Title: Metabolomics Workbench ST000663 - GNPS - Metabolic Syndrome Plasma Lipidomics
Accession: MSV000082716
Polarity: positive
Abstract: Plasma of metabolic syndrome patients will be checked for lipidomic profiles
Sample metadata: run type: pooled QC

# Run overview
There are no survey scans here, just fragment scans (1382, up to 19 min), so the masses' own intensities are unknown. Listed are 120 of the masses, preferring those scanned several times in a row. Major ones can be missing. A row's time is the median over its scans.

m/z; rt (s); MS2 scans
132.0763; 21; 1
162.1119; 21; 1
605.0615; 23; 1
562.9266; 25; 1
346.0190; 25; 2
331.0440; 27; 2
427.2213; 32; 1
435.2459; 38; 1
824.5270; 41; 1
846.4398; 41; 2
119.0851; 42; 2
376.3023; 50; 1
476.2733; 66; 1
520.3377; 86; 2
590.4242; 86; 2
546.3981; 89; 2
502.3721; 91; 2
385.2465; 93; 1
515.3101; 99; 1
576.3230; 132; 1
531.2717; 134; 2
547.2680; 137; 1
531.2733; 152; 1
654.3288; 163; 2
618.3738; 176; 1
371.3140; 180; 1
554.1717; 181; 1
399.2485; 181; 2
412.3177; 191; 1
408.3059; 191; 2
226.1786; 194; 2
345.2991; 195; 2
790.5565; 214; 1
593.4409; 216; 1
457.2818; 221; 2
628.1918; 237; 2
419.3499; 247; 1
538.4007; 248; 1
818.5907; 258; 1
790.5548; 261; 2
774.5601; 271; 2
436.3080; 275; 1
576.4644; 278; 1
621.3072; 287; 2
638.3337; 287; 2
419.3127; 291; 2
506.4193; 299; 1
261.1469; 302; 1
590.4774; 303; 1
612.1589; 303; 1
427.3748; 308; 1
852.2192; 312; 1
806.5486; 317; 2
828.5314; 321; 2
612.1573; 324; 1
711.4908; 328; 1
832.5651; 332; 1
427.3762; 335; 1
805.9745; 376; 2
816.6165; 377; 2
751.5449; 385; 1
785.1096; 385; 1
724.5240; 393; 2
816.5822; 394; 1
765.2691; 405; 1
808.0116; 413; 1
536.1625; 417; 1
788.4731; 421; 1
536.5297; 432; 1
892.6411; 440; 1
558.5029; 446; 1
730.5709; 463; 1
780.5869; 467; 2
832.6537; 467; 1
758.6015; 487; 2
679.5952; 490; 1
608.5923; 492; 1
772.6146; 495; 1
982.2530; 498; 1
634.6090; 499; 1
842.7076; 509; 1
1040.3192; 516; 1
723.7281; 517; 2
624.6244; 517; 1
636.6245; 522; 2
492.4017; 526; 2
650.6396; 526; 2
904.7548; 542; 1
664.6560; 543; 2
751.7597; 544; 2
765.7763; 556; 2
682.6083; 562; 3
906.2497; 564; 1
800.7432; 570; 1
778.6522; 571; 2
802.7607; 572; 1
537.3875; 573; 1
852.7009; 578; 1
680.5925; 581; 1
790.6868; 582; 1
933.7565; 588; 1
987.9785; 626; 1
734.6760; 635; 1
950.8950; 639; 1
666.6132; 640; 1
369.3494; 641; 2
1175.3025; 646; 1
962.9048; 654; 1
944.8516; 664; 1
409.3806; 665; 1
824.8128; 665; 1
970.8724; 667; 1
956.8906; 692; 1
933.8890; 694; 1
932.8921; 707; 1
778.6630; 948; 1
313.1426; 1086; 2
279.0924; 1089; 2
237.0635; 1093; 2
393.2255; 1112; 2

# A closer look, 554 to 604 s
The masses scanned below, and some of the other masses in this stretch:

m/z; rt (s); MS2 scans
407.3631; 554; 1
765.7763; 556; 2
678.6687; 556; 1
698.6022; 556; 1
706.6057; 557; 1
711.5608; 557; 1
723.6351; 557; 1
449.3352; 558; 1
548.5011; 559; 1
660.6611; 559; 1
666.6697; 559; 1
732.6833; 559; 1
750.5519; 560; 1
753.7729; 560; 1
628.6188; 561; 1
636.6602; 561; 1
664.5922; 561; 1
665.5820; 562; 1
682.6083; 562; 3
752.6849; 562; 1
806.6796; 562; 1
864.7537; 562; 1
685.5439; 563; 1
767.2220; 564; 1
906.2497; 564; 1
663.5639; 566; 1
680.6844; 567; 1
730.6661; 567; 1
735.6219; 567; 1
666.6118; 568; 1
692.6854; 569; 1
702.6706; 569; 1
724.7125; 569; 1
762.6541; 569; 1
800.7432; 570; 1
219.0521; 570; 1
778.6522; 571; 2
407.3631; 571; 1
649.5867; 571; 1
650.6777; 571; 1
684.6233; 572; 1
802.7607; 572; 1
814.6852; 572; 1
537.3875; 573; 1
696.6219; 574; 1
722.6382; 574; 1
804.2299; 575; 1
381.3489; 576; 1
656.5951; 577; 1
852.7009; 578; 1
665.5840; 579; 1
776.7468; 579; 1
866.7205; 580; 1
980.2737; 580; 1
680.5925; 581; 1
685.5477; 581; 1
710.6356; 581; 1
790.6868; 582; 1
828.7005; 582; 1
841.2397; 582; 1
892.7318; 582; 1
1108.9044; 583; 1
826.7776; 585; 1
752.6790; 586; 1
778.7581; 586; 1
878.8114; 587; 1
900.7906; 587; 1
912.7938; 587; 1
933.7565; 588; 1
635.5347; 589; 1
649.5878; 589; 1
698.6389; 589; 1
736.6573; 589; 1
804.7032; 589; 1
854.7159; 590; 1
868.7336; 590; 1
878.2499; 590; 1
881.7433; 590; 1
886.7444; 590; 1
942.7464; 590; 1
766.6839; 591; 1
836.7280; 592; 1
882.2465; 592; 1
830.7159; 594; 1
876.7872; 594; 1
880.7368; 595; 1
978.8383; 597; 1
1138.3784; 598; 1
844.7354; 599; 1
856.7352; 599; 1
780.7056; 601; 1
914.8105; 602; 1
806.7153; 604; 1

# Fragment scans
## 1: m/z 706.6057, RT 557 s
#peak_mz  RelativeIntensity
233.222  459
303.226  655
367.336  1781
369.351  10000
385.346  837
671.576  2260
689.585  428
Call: [M+NH4]+ of CE 20:4;O, C47H76O3.
Peak assignments:
- 689.585 C47H77O3+
- 671.576 C47H75O2+
- 385.346 C27H45O+
- 369.351 C27H45+
- 367.336 C27H43+

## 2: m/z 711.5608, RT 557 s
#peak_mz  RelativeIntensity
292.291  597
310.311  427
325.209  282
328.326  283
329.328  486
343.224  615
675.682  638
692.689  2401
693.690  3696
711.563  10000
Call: Comes out with scan 1, and together they fit one molecule, C47H76O3, as [M+NH4]+ there and [M+Na]+ here. The ion is then C47H76NaO3+.

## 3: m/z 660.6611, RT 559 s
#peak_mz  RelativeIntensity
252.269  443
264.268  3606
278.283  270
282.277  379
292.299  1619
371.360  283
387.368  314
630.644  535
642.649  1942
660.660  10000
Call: Ion formula C44H86NO2+; adduct and structure open. Class: Sphingolipids.
Peak assignments:
- 660.660 C44H86NO2+ (precursor)
- 292.299 C20H38N+
- 282.277 C18H36NO+
- 278.283 C19H36N+
- 264.268 C18H34N+
- 252.269 C17H34N+

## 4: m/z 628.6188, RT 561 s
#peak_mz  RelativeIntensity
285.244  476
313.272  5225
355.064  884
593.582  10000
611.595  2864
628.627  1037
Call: Ion C39H82NO4+, likely [M+NH4]+ of C39H78O4; structure open.
Peak assignments:
- 628.627 C39H82NO4+ (precursor)
- 611.595 C39H79O4+
- 593.582 C39H77O3+
- 313.272 C19H37O3+

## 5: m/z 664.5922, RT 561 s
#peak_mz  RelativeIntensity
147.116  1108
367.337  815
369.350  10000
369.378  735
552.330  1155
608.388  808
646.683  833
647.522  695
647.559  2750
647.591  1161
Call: Ion C45H78NO2+, likely [M+NH4]+ of C45H74O2; structure open. Class: Steroids and steroid derivatives.
Peak assignments:
- 369.350 C27H45+
- 367.337 C27H43+
- 147.116 C11H15+

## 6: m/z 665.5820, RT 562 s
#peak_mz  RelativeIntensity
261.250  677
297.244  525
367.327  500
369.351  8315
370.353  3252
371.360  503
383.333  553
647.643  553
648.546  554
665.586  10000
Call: A weak lead: CE 18:2;O, C45H76O3, [M+H]+. This scan alone may not settle the call.
Peak assignments:
- 665.586 C45H77O3+ (precursor)
- 383.333 C27H43O+
- 369.351 C27H45+
- 297.244 C18H33O3+

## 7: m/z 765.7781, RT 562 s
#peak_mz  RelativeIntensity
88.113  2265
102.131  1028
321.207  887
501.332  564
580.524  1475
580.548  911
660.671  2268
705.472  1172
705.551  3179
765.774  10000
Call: Low-mass fragments fit 88.113 C5H14N+. Formula: undetermined. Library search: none.

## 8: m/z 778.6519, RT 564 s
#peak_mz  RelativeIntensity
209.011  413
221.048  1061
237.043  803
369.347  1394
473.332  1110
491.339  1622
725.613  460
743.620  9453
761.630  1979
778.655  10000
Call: Neutral losses: NH3 to 761.630, H2O + NH3 to 743.620. Formula: undetermined. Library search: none.

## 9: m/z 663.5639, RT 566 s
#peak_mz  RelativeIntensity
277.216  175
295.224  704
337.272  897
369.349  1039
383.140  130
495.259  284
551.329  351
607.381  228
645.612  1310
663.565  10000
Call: Best ion formula, uncertain: C45H75O3+. This spectrum alone may not be enough to confirm it.

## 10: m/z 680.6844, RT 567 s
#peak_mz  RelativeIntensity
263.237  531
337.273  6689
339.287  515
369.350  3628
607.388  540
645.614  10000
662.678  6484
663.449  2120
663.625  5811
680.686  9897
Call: Ion formula C44H90NO3+; adduct and structure open.

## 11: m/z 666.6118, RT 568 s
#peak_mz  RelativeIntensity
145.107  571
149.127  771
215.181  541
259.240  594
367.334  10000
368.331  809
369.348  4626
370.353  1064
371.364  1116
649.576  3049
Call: A weak lead: CE 18:2, C45H76O2, [M+NH4]+.
Peak assignments:
- 371.364 C27H47+
- 369.348 C27H45+
- 368.331 C26H42N+
- 367.334 C27H43+
- 259.240 C19H31+

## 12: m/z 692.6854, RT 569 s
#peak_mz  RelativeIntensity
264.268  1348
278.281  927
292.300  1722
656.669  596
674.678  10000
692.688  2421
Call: [M+H]+ of Cer 45:1;O2, C45H89NO3.
Peak assignments:
- 692.688 C45H90NO3+ (precursor)
- 674.678 C45H88NO2+
- 656.669 C45H86NO+
- 292.300 C20H38N+
- 264.268 C18H34N+

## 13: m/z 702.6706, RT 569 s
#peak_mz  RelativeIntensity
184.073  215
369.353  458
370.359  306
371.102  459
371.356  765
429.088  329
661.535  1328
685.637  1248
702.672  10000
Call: Ion formula C44H89NNaO3+; adduct and structure open. This ion alone may not settle the call.

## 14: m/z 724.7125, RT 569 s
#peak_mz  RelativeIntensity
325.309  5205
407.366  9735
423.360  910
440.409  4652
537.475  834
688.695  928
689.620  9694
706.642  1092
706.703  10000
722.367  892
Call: [M+H]+ of Cer 46:0;O3, C46H93NO4.

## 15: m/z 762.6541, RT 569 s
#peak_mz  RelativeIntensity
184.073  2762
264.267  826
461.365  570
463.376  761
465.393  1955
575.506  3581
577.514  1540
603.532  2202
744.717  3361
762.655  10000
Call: Precursor ion composition C47H88NO6+; no structure assigned.
Peak assignments:
- 762.655 C47H88NO6+ (precursor)
- 603.532 C39H71O4+
- 577.514 C37H69O4+
- 575.506 C37H67O4+
- 465.393 C29H53O4+
- 463.376 C29H51O4+
- 461.365 C29H49O4+
- 264.267 C18H34N+

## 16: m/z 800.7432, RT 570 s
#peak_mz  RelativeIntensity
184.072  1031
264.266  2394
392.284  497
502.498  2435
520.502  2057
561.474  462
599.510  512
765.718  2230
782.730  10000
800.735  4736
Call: Best ion formula, uncertain: C52H98NO4+. This scan alone may not settle the call.

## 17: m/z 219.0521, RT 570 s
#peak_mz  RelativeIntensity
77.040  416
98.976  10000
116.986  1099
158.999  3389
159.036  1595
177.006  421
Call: Reads as metal adduct ion.

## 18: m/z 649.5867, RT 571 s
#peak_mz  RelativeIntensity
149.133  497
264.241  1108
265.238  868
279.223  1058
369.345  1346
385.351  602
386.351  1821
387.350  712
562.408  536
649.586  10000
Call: Comes out with scan 11, and the two masses fit one molecule, C45H76O2, as [M+NH4]+ there and [M+H]+ here. Going by this scan only: Low-mass fragments fit 149.133 C11H17+. Formula: undetermined. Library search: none.

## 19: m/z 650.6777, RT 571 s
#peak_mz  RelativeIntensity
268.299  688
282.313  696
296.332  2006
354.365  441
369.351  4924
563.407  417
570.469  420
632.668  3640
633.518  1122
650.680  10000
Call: Best ion formula, uncertain: C43H88NO2+. This scan alone may not settle the call.
Peak assignments:
- 650.680 C43H88NO2+ (precursor)
- 632.668 C43H86NO+
- 296.332 C20H42N+
- 282.313 C19H40N+
- 268.299 C18H38N+

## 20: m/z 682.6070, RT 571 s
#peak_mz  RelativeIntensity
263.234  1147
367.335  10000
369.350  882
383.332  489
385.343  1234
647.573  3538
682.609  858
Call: Appears at about the same time as scan 6, and together they fit one molecule, C45H76O3, as [M+H]+ there and [M+NH4]+ here. Probably CE 18:2;O, C45H76O3, as [M+NH4]+.
Peak assignments:
- 682.609 C45H80NO3+ (precursor)
- 647.573 C45H75O2+
- 383.332 C27H43O+
- 369.350 C27H45+
- 367.335 C27H43+

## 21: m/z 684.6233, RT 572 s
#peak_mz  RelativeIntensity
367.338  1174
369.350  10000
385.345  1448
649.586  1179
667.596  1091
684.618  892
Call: [M+NH4]+ of CE 18:1;O, C45H78O3.
Peak assignments:
- 385.345 C27H45O+
- 369.350 C27H45+
- 367.338 C27H43+

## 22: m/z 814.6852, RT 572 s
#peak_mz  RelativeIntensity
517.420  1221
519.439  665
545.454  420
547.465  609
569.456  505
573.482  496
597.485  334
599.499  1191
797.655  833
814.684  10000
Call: Ion formula C51H92NO6+; adduct and structure open. Class: Glycerolipids.
Peak assignments:
- 814.684 C51H92NO6+ (precursor)
- 599.499 C39H67O4+
- 597.485 C39H65O4+
- 569.456 C37H61O4+
- 545.454 C35H61O4+
- 519.439 C33H59O4+

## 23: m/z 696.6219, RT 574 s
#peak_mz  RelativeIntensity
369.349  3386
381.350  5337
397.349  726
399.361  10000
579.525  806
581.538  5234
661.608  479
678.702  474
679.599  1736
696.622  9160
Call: Neutral losses: NH3 to 679.599. Tentative formulas, best first: C41H82N3O5+, score 0.35. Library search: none.

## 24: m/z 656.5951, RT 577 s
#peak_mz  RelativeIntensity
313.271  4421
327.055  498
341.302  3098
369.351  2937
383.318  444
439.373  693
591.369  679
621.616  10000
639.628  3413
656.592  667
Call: Best ion formula, uncertain: C43H78NO3+. This scan alone may not settle the call.

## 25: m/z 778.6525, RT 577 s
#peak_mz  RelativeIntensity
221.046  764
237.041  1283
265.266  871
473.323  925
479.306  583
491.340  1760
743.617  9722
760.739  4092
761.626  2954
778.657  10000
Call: Best ion formula, uncertain: C47H88NO7+.
Peak assignments:
- 778.657 C47H88NO7+ (precursor)
- 761.626 C47H85O7+
- 743.617 C47H83O6+
- 237.041 C11H9O6+
- 221.046 C11H9O5+

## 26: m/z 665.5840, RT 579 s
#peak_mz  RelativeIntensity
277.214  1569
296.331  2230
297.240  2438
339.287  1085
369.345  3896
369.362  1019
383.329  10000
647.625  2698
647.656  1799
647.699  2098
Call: Best ion formula, uncertain: C45H77O3+. This ion alone may not settle the call.
Peak assignments:
- 383.329 C27H43O+
- 339.287 C21H39O3+
- 297.240 C18H33O3+
- 277.214 C18H29O2+

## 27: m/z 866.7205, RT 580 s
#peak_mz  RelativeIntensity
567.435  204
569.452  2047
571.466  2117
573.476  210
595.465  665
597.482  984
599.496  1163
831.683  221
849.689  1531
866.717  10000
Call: Ion formula C55H96NO6+; adduct and structure open. This scan alone may not settle the call.

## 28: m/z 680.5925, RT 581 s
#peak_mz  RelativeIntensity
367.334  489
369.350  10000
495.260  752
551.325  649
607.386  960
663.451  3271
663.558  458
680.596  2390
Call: Ion C45H78NO3+, likely [M+NH4]+ of C45H74O3; structure open. Class: Steroids and steroid derivatives.
Peak assignments:
- 680.596 C45H78NO3+ (precursor)
- 369.350 C27H45+
- 367.334 C27H43+

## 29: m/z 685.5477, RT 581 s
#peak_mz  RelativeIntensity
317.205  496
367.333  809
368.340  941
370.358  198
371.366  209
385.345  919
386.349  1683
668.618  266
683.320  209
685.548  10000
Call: Comes out with scan 28, and together they fit one molecule, C45H74O3, as [M+NH4]+ there and [M+Na]+ here. A weak lead: CE 18:3;O, C45H74O3, [M+Na]+. This scan alone may not settle the call.

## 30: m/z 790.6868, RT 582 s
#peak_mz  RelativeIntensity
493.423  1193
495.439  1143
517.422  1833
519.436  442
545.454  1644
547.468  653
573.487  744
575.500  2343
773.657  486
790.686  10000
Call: Ion formula C49H92NO6+; adduct and structure open.
Peak assignments:
- 790.686 C49H92NO6+ (precursor)
- 575.500 C37H67O4+
- 573.487 C37H65O4+
- 547.468 C35H63O4+
- 545.454 C35H61O4+
- 517.422 C33H57O4+
- 495.439 C31H59O4+
- 493.423 C31H57O4+

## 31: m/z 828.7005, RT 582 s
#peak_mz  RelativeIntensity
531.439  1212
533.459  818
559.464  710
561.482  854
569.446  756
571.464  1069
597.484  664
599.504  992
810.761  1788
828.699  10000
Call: Precursor ion composition C52H94NO6+; no structure assigned.
Peak assignments:
- 828.699 C52H94NO6+ (precursor)
- 599.504 C39H67O4+
- 597.484 C39H65O4+
- 533.459 C34H61O4+
- 531.439 C34H59O4+

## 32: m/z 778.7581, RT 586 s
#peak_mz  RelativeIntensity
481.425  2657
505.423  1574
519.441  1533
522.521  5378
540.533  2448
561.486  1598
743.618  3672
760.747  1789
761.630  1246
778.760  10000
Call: Best ion formula, uncertain: C50H100NO4+.

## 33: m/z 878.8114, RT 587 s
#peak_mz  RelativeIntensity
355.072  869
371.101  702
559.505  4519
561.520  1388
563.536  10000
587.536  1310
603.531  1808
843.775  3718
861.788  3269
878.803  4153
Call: Ion C55H108NO6+, likely [M+NH4]+ of C55H104O6; structure open.
Chance of each structure for C55H104O6 [M+NH4]+:
- CCCCCCCCC=CCCCCCCCC(=O)OC(CO)C(O)(C(=O)CCCCCCCCCCCCCCC)C(=O)CCCCCCCCCCCCCCCCC, p=4%
- CCCCCCCCC=CCCCCCCCC(=O)C(CCCCCCCCCCCCCC)C(=O)C(O)(C(=O)CCCCCCCCCCCCCCCCC)C(O)CO, p=3%
- CCCCCCCCC=CCCCCCCCC(=O)OC(COC(=O)CCCCCCCCCCCCCCCCC)C(O)C(=O)CCCCCCCCCCCCCCC, p=3%
- not listed, p=90%
Peak assignments:
- 861.788 C55H105O6+
- 843.775 C55H103O5+
- 563.536 C37H71O3+
- 561.520 C37H69O3+

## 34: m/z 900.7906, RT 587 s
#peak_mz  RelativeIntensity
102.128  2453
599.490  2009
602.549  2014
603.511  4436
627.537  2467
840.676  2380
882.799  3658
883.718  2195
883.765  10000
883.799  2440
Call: Ion formula C57H106NO6+; adduct and structure open.

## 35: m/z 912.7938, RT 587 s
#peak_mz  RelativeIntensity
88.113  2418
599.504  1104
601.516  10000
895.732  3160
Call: Ion formula C58H106NO6+; adduct and structure open. Class: Glycerolipids.
Peak assignments:
- 601.516 C39H69O4+
- 599.504 C39H67O4+

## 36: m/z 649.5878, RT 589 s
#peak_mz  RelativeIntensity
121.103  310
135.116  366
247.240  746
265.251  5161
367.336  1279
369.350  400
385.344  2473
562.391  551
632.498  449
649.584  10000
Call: Tentative formulas, best first: C45H77O2+, score 0.78. The first would be C45H76O2 as [M+H]+. If C45H77O2+: fragment formulas: 385.344 C27H45O+, 369.350 C27H45+, 367.336 C27H43+, 265.251 C18H33O+, 247.240 C18H31+, 135.116 C10H15+. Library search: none.

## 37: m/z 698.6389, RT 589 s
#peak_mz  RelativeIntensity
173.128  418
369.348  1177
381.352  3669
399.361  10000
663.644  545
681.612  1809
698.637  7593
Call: Neutral losses: NH3 to 681.612. Tentative formulas, best first: C41H84N3O5+, score 0.51. The first would be C41H80N2O5 as [M+NH4]+. If C41H84N3O5+: fragments: 681.612 C41H81N2O5+, 399.361 C23H47N2O3+, 381.352 C28H45+, 173.128 C8H17N2O2+. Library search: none.

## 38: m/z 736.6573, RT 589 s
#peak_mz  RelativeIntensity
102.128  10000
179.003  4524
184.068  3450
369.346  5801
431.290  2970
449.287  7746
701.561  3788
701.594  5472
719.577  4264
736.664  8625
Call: Low-mass fragments fit 102.128 C6H16N+. Formula: undetermined. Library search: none.

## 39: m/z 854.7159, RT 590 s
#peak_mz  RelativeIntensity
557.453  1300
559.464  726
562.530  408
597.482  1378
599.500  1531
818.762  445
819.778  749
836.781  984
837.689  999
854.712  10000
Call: Level 4: C54H96NO6+.
Peak assignments:
- 837.689 C54H93O6+
- 599.500 C39H67O4+
- 557.453 C36H61O4+

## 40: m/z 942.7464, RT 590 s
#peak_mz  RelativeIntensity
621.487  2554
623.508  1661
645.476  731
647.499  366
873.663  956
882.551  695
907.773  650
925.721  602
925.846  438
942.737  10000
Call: Formula only (level 4): ion C61H100NO6+; adduct uncertain.
Peak assignments:
- 925.721 C61H97O6+
- 647.499 C43H67O4+
- 621.487 C41H65O4+

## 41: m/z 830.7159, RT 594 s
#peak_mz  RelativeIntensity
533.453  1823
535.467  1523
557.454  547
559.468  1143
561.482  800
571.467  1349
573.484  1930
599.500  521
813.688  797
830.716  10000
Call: Ion formula C52H96NO6+; adduct and structure open. Class: Glycerolipids.
Peak assignments:
- 830.716 C52H96NO6+ (precursor)
- 599.500 C39H67O4+
- 573.484 C37H65O4+
- 559.468 C36H63O4+
- 557.454 C36H61O4+
- 533.453 C34H61O4+

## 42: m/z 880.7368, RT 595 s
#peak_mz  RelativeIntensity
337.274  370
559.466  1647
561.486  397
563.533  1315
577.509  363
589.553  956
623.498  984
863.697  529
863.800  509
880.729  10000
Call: The ion is best explained as C56H98NO6+.
Peak assignments:
- 880.729 C56H98NO6+ (precursor)
- 623.498 C41H67O4+
- 589.553 C39H73O3+
- 561.486 C36H65O4+
- 337.274 C21H37O3+

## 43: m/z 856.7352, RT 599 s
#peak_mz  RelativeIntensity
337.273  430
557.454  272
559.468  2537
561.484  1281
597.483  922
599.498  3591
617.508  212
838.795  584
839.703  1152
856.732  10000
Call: Ion formula C54H98NO6+; adduct and structure open. Class: Glycerolipids.
Peak assignments:
- 856.732 C54H98NO6+ (precursor)
- 599.498 C39H67O4+
- 597.483 C39H65O4+
- 561.484 C36H65O4+
- 559.468 C36H63O4+
- 557.454 C36H61O4+
- 337.273 C21H37O3+

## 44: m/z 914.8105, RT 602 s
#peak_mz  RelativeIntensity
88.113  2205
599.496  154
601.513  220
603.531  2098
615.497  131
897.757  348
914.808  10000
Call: Ion formula C58H108NO6+; adduct and structure open. Class: Glycerolipids.
Peak assignments:
- 914.808 C58H108NO6+ (precursor)
- 615.497 C39H67O5+
- 603.531 C39H71O4+

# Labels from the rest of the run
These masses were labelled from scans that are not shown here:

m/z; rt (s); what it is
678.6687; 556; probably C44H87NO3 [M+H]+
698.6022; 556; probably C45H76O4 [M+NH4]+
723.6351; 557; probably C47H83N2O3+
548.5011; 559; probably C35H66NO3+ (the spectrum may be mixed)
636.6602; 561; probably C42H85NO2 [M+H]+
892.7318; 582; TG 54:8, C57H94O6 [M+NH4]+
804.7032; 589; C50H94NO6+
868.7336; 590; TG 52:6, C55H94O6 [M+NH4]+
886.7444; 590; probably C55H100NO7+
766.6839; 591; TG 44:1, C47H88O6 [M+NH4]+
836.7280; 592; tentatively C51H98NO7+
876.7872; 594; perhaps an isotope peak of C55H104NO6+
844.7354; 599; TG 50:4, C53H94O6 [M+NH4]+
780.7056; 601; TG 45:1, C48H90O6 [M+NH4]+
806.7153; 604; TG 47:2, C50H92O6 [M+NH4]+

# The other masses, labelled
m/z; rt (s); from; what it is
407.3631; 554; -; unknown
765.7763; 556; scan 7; unknown
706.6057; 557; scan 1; CE 20:4;O, C47H76O3 [M+NH4]+
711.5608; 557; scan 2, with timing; probably [M+Na]+ of the molecule that gives 706.6057 (CE 20:4;O)
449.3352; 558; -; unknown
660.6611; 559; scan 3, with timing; probably [M+H-H2O]+ of the molecule that gives 678.6687 (C44H87NO3)
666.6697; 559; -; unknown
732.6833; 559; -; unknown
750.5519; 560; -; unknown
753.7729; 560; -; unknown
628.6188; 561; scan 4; probably C39H78O4 [M+NH4]+
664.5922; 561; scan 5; probably C45H74O2 [M+NH4]+
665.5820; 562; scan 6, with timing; probably [M+H]+ of the molecule that gives 682.6083 (likely CE 18:2;O)
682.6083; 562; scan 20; likely CE 18:2;O, C45H76O3 [M+NH4]+
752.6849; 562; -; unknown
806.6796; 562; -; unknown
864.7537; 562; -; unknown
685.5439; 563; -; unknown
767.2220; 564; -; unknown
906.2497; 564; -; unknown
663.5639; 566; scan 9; tentatively C45H75O3+
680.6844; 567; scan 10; probably C44H90NO3+
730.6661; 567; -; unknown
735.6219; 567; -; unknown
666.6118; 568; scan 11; tentatively CE 18:2, C45H76O2 [M+NH4]+
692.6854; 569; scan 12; Cer 45:1;O2, C45H89NO3 [M+H]+
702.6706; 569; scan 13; probably C44H89NNaO3+
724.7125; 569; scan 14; likely Cer 46:0;O3, C46H93NO4 [M+H]+
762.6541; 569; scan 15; C47H88NO6+
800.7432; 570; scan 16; tentatively C52H98NO4+
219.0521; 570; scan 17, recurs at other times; probably a metal adduct ion (perhaps background, or a peak's tail)
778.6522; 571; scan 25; tentatively C47H88NO7+
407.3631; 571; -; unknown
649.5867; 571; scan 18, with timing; probably [M+H]+ of the molecule that gives 666.6118 (tentatively CE 18:2)
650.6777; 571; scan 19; tentatively C43H88NO2+
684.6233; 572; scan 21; CE 18:1;O, C45H78O3 [M+NH4]+
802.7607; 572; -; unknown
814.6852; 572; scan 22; C51H92NO6+
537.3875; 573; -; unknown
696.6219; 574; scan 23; unknown
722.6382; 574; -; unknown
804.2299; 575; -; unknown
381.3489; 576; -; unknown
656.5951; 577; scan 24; tentatively C43H78NO3+
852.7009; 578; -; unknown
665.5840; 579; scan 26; tentatively C45H77O3+
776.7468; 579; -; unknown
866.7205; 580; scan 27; probably C55H96NO6+
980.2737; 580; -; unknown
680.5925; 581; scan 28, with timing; probably [M+NH4]+ of the molecule that gives 685.5477 (tentatively CE 18:3;O)
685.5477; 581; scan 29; tentatively CE 18:3;O, C45H74O3 [M+Na]+
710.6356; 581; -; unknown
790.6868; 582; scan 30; C49H92NO6+
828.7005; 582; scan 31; C52H94NO6+
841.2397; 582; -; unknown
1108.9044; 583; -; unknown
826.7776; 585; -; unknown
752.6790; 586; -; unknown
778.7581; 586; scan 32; tentatively C50H100NO4+
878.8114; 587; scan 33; probably C55H104O6 [M+NH4]+
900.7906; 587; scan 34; probably C57H106NO6+
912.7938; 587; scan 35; C58H106NO6+
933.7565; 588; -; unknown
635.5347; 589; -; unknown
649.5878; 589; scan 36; unknown
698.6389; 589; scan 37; unknown
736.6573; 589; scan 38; unknown
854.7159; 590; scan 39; C54H96NO6+
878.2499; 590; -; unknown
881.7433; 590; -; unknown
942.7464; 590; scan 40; C61H100NO6+
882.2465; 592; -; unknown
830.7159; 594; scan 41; C52H96NO6+
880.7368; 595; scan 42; C56H98NO6+
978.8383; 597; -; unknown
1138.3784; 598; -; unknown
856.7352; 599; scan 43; C54H98NO6+
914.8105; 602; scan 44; C58H108NO6+

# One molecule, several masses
- At 556 s, 2 masses probably come from one molecule, C44H87NO3: 678.6687 [M+H]+ and 660.6611 [M+H-H2O]+.
- At 557 s, 2 masses probably come from one molecule, CE 20:4;O (C47H76O3): 706.6057 [M+NH4]+ and 711.5608 [M+Na]+.
- At 562 s, 2 masses probably come from one molecule, likely CE 18:2;O (C45H76O3): 682.6083 [M+NH4]+ and 665.5820 [M+H]+.
- At 568 s, 2 masses probably come from one molecule, tentatively CE 18:2 (C45H76O2): 666.6118 [M+NH4]+ and 649.5867 [M+H]+.
- At 581 s, 2 masses probably come from one molecule, tentatively CE 18:3;O (C45H74O3): 685.5477 [M+Na]+ and 680.5925 [M+NH4]+.